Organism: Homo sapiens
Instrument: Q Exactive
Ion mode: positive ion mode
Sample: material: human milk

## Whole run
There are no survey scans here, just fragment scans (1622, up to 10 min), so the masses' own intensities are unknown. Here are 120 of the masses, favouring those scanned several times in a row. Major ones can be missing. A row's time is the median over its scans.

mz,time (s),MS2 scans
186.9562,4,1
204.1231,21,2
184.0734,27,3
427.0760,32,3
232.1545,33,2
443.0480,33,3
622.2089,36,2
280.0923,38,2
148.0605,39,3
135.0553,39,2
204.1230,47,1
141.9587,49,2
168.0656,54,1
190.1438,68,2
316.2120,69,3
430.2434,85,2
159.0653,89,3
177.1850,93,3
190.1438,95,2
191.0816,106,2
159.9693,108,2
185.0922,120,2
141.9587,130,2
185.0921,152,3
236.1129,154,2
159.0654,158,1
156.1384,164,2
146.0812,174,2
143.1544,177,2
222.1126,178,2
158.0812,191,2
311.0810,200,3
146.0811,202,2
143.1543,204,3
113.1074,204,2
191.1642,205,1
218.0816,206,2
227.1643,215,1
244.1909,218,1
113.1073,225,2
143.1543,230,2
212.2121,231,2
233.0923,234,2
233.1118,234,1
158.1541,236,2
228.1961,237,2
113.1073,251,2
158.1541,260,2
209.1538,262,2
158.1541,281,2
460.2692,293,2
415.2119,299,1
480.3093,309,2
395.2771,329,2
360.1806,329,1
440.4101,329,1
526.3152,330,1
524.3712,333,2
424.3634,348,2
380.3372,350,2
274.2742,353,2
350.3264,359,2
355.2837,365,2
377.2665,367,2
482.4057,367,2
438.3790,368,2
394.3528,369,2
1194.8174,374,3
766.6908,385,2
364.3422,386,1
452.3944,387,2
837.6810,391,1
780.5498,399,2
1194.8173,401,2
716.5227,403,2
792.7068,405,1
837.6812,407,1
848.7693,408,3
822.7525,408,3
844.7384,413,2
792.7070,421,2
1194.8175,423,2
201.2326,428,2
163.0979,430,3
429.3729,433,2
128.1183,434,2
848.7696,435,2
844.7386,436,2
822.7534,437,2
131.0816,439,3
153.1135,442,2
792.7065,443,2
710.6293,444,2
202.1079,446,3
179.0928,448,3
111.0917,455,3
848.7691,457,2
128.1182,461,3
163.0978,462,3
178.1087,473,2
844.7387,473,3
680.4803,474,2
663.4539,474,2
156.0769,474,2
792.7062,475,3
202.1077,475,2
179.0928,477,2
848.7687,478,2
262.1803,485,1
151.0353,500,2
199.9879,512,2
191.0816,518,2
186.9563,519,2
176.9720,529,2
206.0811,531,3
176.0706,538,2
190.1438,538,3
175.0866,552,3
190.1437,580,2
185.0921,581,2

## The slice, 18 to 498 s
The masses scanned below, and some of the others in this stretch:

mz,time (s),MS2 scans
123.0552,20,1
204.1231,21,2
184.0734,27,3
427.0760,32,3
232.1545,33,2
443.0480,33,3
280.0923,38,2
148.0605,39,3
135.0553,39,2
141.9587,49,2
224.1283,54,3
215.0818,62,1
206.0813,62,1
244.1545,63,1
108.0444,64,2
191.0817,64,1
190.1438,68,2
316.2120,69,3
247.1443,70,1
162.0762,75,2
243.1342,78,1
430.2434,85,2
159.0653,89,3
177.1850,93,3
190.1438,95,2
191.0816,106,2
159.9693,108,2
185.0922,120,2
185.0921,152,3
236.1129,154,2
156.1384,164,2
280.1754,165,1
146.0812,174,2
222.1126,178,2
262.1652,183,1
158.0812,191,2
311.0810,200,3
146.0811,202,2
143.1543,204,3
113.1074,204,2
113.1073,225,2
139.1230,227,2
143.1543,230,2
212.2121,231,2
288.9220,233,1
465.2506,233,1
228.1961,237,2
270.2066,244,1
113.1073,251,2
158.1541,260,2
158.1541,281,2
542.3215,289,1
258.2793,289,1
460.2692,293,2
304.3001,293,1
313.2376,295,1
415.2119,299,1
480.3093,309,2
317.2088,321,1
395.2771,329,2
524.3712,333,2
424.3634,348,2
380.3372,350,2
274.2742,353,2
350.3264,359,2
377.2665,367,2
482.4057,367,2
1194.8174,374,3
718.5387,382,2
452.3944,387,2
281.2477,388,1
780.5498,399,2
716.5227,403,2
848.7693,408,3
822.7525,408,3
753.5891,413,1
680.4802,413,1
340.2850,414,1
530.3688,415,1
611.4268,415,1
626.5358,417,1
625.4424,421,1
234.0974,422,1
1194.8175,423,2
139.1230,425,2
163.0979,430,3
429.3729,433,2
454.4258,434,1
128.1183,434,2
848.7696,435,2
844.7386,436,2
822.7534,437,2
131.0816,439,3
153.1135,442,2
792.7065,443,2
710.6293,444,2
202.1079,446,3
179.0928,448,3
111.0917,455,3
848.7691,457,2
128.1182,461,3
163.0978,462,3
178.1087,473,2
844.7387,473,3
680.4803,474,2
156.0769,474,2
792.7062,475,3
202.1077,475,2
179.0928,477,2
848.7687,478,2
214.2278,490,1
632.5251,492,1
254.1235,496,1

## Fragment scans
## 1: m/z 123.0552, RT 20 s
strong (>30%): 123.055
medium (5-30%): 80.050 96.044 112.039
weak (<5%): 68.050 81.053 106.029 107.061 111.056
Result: Ion C6H7N2O+, likely [M+H]+ of C6H6N2O; structure open. Likely class: Pyridines and derivatives.
Chance of each structure for C6H6N2O [M+H]+:
Nicotinamide, NC(=O)c1cccnc1, p=38%
2-methanimidoylpyridin-3-ol, N=Cc1ncccc1O, p=14%
4H-pyrrolo[1,2-e][1,2,5]oxadiazine, C1=NOc2cccn2C1, p=8%
2-(methylideneamino)pyridin-3-ol, C=Nc1ncccc1O, p=5%
6-methanimidoylpyridin-3-ol, N=Cc1ccc(O)cn1, p=5%
not listed, p=30%

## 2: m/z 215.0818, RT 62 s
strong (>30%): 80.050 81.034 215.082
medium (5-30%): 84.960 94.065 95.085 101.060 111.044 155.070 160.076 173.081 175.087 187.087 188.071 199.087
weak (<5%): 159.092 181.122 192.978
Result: The ion is C12H11N2O2+.

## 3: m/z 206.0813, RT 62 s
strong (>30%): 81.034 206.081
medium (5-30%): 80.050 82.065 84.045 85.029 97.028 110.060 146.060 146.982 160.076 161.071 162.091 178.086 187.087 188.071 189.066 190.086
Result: The ion is C11H12NO3+.

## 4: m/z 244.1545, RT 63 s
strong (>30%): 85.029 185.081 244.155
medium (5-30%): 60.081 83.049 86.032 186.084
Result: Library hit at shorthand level: CAR 5:1 | C12H22NO4 | [M]+.

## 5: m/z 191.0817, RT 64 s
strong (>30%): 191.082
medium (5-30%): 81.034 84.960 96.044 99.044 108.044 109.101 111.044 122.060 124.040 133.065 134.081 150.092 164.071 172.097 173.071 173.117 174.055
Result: The ion is C10H11N2O2+.

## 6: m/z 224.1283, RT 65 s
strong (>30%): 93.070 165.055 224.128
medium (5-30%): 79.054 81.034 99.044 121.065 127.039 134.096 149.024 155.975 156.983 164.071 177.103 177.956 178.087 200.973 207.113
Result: The ion is C12H18NO3+.

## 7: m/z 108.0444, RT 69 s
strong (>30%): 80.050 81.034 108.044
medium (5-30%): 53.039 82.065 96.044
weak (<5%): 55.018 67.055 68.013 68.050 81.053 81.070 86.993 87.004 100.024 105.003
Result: The ion is C6H6NO+.
Chance of each structure:
3-amino-4-hydroxycyclohexa-2,5-dien-1-one, NC1=CC(=O)C=CC1O as [M+H-H2O]+, p=18%
Pyridine-3-carbaldehyde, O=Cc1cccnc1 as [M+H]+, p=5%
not listed, p=77%

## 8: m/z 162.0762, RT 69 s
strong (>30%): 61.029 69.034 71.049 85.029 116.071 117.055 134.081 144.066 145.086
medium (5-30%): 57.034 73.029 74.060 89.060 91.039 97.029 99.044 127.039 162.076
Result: The ion is C6H12NO4+.

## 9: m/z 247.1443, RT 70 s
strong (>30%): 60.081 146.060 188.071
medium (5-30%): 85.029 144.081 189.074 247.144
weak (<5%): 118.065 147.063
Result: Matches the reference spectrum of Hypaphorine. Formula C14H18N2O2, ion [M+H]+, structure C[N+](C)(C)C(Cc1c[nH]c2ccccc12)C(=O)[O-].

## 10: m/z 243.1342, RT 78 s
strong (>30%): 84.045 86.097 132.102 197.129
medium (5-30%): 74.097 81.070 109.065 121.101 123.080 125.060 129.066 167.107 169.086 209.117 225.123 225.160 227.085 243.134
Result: Ion C11H19N2O4+, likely [M+H]+ of C11H18N2O4; structure open. Likely class: Carboxylic acids and derivatives.
Chance of each structure for C11H18N2O4 [M+H]+:
Pyroglutamylleucine, CC(C)CC(NC(=O)C1CCC(=O)N1)C(=O)O, p=13%
CC(C)CC1NC(=O)C(CCC(=O)O)NC1=O, p=3%
not listed, p=84%

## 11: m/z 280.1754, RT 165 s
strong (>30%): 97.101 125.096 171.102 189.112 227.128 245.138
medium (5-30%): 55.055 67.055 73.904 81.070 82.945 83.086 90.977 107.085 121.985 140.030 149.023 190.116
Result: Ion C12H26NO6+, likely [M+NH4]+ of C12H22O6; structure open.

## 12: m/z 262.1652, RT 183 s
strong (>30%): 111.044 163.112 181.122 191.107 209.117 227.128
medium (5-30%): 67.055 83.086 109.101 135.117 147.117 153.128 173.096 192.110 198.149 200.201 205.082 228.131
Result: Ion C12H24NO5+, likely [M+NH4]+ of C12H20O5; structure open.

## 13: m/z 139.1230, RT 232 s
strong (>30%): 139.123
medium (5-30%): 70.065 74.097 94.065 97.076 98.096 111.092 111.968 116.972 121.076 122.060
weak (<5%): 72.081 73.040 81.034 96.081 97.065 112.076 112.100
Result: Neutral losses: C2H4 to 111.092, C3H6 to 97.076, C2H7N to 94.065. Tentative composition C8H15N2+.

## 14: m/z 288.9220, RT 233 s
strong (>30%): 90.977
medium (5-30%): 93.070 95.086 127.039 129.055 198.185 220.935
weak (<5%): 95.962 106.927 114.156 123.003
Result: Reads as inorganic or metal-containing ion.

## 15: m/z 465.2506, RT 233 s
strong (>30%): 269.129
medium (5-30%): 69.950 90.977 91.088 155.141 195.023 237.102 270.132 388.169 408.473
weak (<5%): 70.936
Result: Tentative composition C26H33N4O4+.

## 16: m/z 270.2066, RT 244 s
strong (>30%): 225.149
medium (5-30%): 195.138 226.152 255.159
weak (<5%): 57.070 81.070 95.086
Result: Tentative composition C15H28NO3+.

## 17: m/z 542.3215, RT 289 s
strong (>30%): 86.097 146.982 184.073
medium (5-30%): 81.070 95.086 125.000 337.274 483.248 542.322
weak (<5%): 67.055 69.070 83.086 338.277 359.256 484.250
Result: The ion is C26H50NNaO7P+.

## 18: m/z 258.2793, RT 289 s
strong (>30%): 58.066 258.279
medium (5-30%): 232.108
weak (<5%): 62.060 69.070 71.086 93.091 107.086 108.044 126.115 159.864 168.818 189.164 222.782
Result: The ion is C16H36NO+.

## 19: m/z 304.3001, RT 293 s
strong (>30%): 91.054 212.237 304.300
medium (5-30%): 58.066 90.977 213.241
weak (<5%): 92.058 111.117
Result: Benzododecinium, CCCCCCCCCCCC[N+](C)(C)Cc1ccccc1 or a close isomer (C21H38N, [M]+). Likely class: Benzene and substituted derivatives.

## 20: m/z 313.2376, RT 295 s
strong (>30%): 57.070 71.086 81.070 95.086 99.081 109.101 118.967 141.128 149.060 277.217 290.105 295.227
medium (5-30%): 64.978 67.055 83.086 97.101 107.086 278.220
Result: Ion C18H33O4+, likely [M+H]+ of C18H32O4; structure open.

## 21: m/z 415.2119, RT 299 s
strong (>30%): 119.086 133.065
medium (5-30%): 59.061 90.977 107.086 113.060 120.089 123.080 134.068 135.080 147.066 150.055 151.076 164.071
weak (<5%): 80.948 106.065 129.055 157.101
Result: Ion C24H31O6+, likely [M+H]+ of C24H30O6; structure open.
Chance of each structure for C24H30O6 [M+H]+:
Dimethyldibenzylidene sorbitol, Cc1ccc(C2OC3COC(c4ccc(C)c(C)c4)OC3C(C(O)CO)O2)cc1C, p=17%
Cc1ccc(C2OCC(C3OC(c4ccc(C)c(C)c4)OC3C(O)CO)O2)cc1C, p=5%
CCc1ccc(C2OC3COC(c4ccc(CC)cc4)OC3C(C(O)CO)O2)cc1, p=4%
Cc1cc(C)cc(C2OC3COC(c4cc(C)cc(C)c4)OC3C(C(O)CO)O2)c1, p=4%
Cc1ccc(C2OC3COC(c4ccc(C)cc4C)OC3C(C(O)CO)O2)c(C)c1, p=3%
not listed, p=67%

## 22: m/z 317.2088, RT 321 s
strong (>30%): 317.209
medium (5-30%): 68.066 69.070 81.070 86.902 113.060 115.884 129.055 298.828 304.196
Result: The ion is C18H30NaO3+. This ion alone may not settle the call.

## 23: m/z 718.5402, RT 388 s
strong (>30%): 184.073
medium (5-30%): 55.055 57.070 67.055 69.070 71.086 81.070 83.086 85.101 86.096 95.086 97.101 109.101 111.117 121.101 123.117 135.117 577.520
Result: The ion is C39H77NO8P+.

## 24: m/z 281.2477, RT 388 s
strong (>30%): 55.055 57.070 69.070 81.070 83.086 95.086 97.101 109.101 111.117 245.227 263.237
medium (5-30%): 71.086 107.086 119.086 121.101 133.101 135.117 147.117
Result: The ion is C18H33O2+.

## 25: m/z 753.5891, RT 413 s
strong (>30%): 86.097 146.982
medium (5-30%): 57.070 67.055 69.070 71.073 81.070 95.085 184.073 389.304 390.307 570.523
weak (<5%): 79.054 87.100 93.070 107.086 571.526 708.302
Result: Tentatively the lipid SM 36:1;O2 (C41H83N2O6P, [M+Na]+).

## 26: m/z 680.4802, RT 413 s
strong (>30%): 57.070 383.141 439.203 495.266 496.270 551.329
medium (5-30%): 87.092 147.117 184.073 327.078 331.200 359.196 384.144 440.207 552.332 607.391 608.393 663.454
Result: [M+NH4]+ of C42H63O4P; a weak lead is Tris(2,4-di-tert-butylphenyl)phosphate, CC(C)(C)c1ccc(OP(=O)(Oc2ccc(C(C)(C)C)cc2C(C)(C)C)Oc2ccc(C(C)(C)C)cc2C(C)(C)C)c(C(C)(C)C)c1 or something close to it. Likely class: Organic phosphoric acids and derivatives.
Chance of each structure for C42H63O4P [M+NH4]+:
Tris(2,4-di-tert-butylphenyl)phosphate, CC(C)(C)c1ccc(OP(=O)(Oc2ccc(C(C)(C)C)cc2C(C)(C)C)Oc2ccc(C(C)(C)C)cc2C(C)(C)C)c(C(C)(C)C)c1, p=35%
not listed, p=65%

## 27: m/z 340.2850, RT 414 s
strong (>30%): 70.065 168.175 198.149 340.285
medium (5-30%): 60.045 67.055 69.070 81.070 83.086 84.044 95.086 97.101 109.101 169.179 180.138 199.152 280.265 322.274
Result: The ion is C20H38NO3+.

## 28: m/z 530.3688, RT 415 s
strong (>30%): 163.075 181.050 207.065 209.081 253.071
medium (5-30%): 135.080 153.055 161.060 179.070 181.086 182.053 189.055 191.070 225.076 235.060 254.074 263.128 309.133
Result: Ion C28H52NO8+, likely [M+NH4]+ of C28H48O8; structure open.

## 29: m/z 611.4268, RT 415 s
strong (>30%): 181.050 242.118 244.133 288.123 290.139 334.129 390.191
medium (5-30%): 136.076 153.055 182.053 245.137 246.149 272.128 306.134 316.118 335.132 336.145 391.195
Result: By mass alone: 153.055 C8H9O3+, 136.076 C8H10NO+.

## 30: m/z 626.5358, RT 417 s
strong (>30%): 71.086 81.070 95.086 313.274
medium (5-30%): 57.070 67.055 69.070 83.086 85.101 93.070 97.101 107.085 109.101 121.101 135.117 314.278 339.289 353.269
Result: Ion C37H72NO6+, likely [M+NH4]+ of C37H68O6; structure open.

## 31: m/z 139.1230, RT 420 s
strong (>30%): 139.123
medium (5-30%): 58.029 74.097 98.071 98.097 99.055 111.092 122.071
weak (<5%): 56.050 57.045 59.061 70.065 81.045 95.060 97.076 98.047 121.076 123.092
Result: Neutral losses: C2H4 to 111.092, C3H6 to 97.076. Tentative composition C8H15N2+. This scan alone may not settle the call.

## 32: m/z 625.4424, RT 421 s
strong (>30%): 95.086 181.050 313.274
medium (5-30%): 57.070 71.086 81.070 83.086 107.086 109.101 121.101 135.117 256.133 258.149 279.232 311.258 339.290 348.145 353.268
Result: By mass alone: 109.101 C8H13+, 95.086 C7H11+, 83.086 C6H11+, 81.070 C6H9+, 71.086 C5H11+.

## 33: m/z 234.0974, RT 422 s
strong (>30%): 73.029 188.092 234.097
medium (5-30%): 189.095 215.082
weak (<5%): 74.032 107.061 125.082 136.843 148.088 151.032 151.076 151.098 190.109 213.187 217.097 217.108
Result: Neutral losses: CH2O2 to 188.092. Ion C9H16NO6+, likely [M+H]+ of C9H15NO6; structure open. This scan alone may not settle the call.
Chance of each structure for C9H15NO6 [M+H]+:
2-[bis(2-formyloxyethyl)amino]ethyl formate, O=COCCN(CCOC=O)CCOC=O, p=41%
3-[bis(2-formyloxyethyl)amino]propanoic acid, O=COCCN(CCOC=O)CCC(=O)O, p=4%
not listed, p=55%

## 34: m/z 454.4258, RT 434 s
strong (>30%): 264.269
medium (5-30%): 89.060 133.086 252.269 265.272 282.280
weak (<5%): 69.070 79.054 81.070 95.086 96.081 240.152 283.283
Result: [M+H]+ of Cer 28:1;O2, C28H55NO3 (rule-based lipid annotation).

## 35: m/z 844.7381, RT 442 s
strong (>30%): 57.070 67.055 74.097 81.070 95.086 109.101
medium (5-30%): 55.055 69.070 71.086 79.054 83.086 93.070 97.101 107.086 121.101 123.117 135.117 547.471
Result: The ion is C51H99NNaO6+. This ion alone may not settle the call.

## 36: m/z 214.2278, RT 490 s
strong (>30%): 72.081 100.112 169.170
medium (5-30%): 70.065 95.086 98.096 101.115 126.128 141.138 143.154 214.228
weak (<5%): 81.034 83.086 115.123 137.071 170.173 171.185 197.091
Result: Ion C12H28N3+, likely [M+H]+ of C12H27N3; structure open.

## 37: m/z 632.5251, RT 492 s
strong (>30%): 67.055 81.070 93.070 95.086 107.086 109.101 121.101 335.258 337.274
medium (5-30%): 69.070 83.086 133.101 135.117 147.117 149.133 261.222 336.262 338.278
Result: Level 3: DG 18:2_18:3 | C39H66O5 | [M+NH4]+.

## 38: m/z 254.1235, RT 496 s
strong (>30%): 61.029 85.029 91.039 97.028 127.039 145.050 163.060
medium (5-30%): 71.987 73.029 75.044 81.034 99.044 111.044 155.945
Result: Ion C9H20NO7+, likely [M+NH4]+ of C9H16O7; structure open.
Chance of each structure for C9H16O7 [M+NH4]+:
CC(=O)COC1OC(CO)C(O)C(O)C1O, p=14%
2-(hydroxymethyl)-6-(oxiran-2-ylmethoxy)oxane-3,4,5-triol, OCC1OC(OCC2CO2)C(O)C(O)C1O, p=8%
COC1COC2C(O1)OC(CO)C(O)C2O, p=3%
not listed, p=75%

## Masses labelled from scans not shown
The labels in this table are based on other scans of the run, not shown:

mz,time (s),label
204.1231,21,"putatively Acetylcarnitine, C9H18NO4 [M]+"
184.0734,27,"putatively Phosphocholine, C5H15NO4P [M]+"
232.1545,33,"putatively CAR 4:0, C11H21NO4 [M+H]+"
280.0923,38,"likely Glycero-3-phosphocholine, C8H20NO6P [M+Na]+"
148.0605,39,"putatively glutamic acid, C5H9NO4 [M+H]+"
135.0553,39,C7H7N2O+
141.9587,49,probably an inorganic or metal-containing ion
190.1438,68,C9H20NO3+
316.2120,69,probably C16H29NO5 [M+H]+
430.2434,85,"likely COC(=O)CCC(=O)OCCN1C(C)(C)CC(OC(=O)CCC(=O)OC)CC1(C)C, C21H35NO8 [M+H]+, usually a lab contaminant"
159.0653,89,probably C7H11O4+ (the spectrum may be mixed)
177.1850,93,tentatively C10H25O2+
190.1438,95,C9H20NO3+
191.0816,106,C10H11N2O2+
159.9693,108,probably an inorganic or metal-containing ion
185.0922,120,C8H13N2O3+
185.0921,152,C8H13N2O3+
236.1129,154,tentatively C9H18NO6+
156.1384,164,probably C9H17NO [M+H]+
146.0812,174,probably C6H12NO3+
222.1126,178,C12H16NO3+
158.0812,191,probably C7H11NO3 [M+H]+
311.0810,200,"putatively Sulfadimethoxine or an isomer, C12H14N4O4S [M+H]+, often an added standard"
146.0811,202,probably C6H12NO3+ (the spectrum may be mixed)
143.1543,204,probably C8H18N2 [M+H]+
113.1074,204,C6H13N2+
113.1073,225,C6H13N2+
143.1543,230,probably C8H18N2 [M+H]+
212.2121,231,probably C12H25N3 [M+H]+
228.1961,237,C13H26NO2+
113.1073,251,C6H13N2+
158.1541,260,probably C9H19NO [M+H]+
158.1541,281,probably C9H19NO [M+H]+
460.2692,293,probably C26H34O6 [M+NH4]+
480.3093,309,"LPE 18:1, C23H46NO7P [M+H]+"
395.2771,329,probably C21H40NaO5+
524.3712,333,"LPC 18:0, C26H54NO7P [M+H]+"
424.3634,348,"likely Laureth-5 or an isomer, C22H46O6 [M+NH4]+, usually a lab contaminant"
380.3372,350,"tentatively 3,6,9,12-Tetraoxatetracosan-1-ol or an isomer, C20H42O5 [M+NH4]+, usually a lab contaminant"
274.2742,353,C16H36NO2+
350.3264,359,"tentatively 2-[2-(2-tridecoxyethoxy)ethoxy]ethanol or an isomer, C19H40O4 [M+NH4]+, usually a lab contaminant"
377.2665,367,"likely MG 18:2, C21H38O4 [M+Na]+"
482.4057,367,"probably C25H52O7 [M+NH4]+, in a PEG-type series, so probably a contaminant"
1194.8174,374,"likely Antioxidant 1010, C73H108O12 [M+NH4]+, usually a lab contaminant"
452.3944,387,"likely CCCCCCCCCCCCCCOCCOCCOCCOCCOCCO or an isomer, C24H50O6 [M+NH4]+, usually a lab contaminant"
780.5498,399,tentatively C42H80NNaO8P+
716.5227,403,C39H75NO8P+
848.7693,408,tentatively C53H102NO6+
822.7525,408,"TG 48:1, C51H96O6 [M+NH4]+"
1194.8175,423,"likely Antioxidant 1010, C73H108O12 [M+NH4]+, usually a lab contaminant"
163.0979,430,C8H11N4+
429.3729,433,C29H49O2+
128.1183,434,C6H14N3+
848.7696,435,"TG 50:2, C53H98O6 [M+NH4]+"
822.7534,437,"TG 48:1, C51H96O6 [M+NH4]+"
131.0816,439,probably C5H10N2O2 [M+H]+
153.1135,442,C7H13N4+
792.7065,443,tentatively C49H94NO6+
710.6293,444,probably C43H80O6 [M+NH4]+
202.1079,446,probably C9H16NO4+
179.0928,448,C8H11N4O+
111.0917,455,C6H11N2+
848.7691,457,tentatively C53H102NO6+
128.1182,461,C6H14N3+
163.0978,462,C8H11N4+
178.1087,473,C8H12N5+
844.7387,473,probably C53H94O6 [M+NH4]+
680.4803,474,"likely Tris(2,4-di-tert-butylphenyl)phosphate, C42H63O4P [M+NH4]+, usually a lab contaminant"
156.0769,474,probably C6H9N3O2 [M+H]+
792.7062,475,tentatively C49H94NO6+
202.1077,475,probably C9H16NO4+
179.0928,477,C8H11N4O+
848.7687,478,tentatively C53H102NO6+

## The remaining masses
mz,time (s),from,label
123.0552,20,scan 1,probably C6H6N2O [M+H]+
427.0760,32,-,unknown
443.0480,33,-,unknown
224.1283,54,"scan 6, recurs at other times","C12H18NO3+ (perhaps background, or a peak's tail)"
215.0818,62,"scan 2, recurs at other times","C12H11N2O2+ (perhaps background, or a peak's tail)"
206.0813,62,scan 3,C11H12NO3+
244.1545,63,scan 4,"putatively CAR 5:1, C12H22NO4 [M]+"
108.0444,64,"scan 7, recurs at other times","C6H6NO+ (perhaps background, or a peak's tail)"
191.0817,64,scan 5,C10H11N2O2+
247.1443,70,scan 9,"putatively Hypaphorine, C14H18N2O2 [M+H]+"
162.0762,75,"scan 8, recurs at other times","C6H12NO4+ (perhaps background, or a peak's tail)"
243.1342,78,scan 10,probably C11H18N2O4 [M+H]+
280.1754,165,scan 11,probably C12H22O6 [M+NH4]+
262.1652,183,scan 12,probably C12H20O5 [M+NH4]+
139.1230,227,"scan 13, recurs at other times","tentatively C8H15N2+ (perhaps background, or a peak's tail)"
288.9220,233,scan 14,probably an inorganic or metal-containing ion
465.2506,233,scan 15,tentatively C26H33N4O4+
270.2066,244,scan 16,tentatively C15H28NO3+
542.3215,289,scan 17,C26H50NNaO7P+
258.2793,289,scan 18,C16H36NO+
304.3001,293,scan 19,"Benzododecinium or an isomer, C21H38N [M]+, usually a lab contaminant"
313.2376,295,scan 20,probably C18H32O4 [M+H]+
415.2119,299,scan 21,probably C24H30O6 [M+H]+
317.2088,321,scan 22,probably C18H30NaO3+
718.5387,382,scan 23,C39H77NO8P+
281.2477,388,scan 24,C18H33O2+
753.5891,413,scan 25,"tentatively SM 36:1;O2, C41H83N2O6P [M+Na]+"
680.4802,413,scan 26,"tentatively Tris(2,4-di-tert-butylphenyl)phosphate or an isomer, C42H63O4P [M+NH4]+, usually a lab contaminant"
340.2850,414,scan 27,C20H38NO3+
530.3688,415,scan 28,probably C28H48O8 [M+NH4]+
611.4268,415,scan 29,unknown
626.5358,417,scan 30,probably C37H68O6 [M+NH4]+
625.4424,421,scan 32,unknown
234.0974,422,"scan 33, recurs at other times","probably C9H15NO6 [M+H]+ (perhaps background, or a peak's tail)"
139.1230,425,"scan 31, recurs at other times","tentatively C8H15N2+ (perhaps background, or a peak's tail)"
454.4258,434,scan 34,"Cer 28:1;O2, C28H55NO3 [M+H]+"
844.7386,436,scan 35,probably C51H99NNaO6+
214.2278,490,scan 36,probably C12H27N3 [M+H]+
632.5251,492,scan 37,"DG 18:2_18:3, C39H66O5 [M+NH4]+"
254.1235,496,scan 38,probably C9H16O7 [M+NH4]+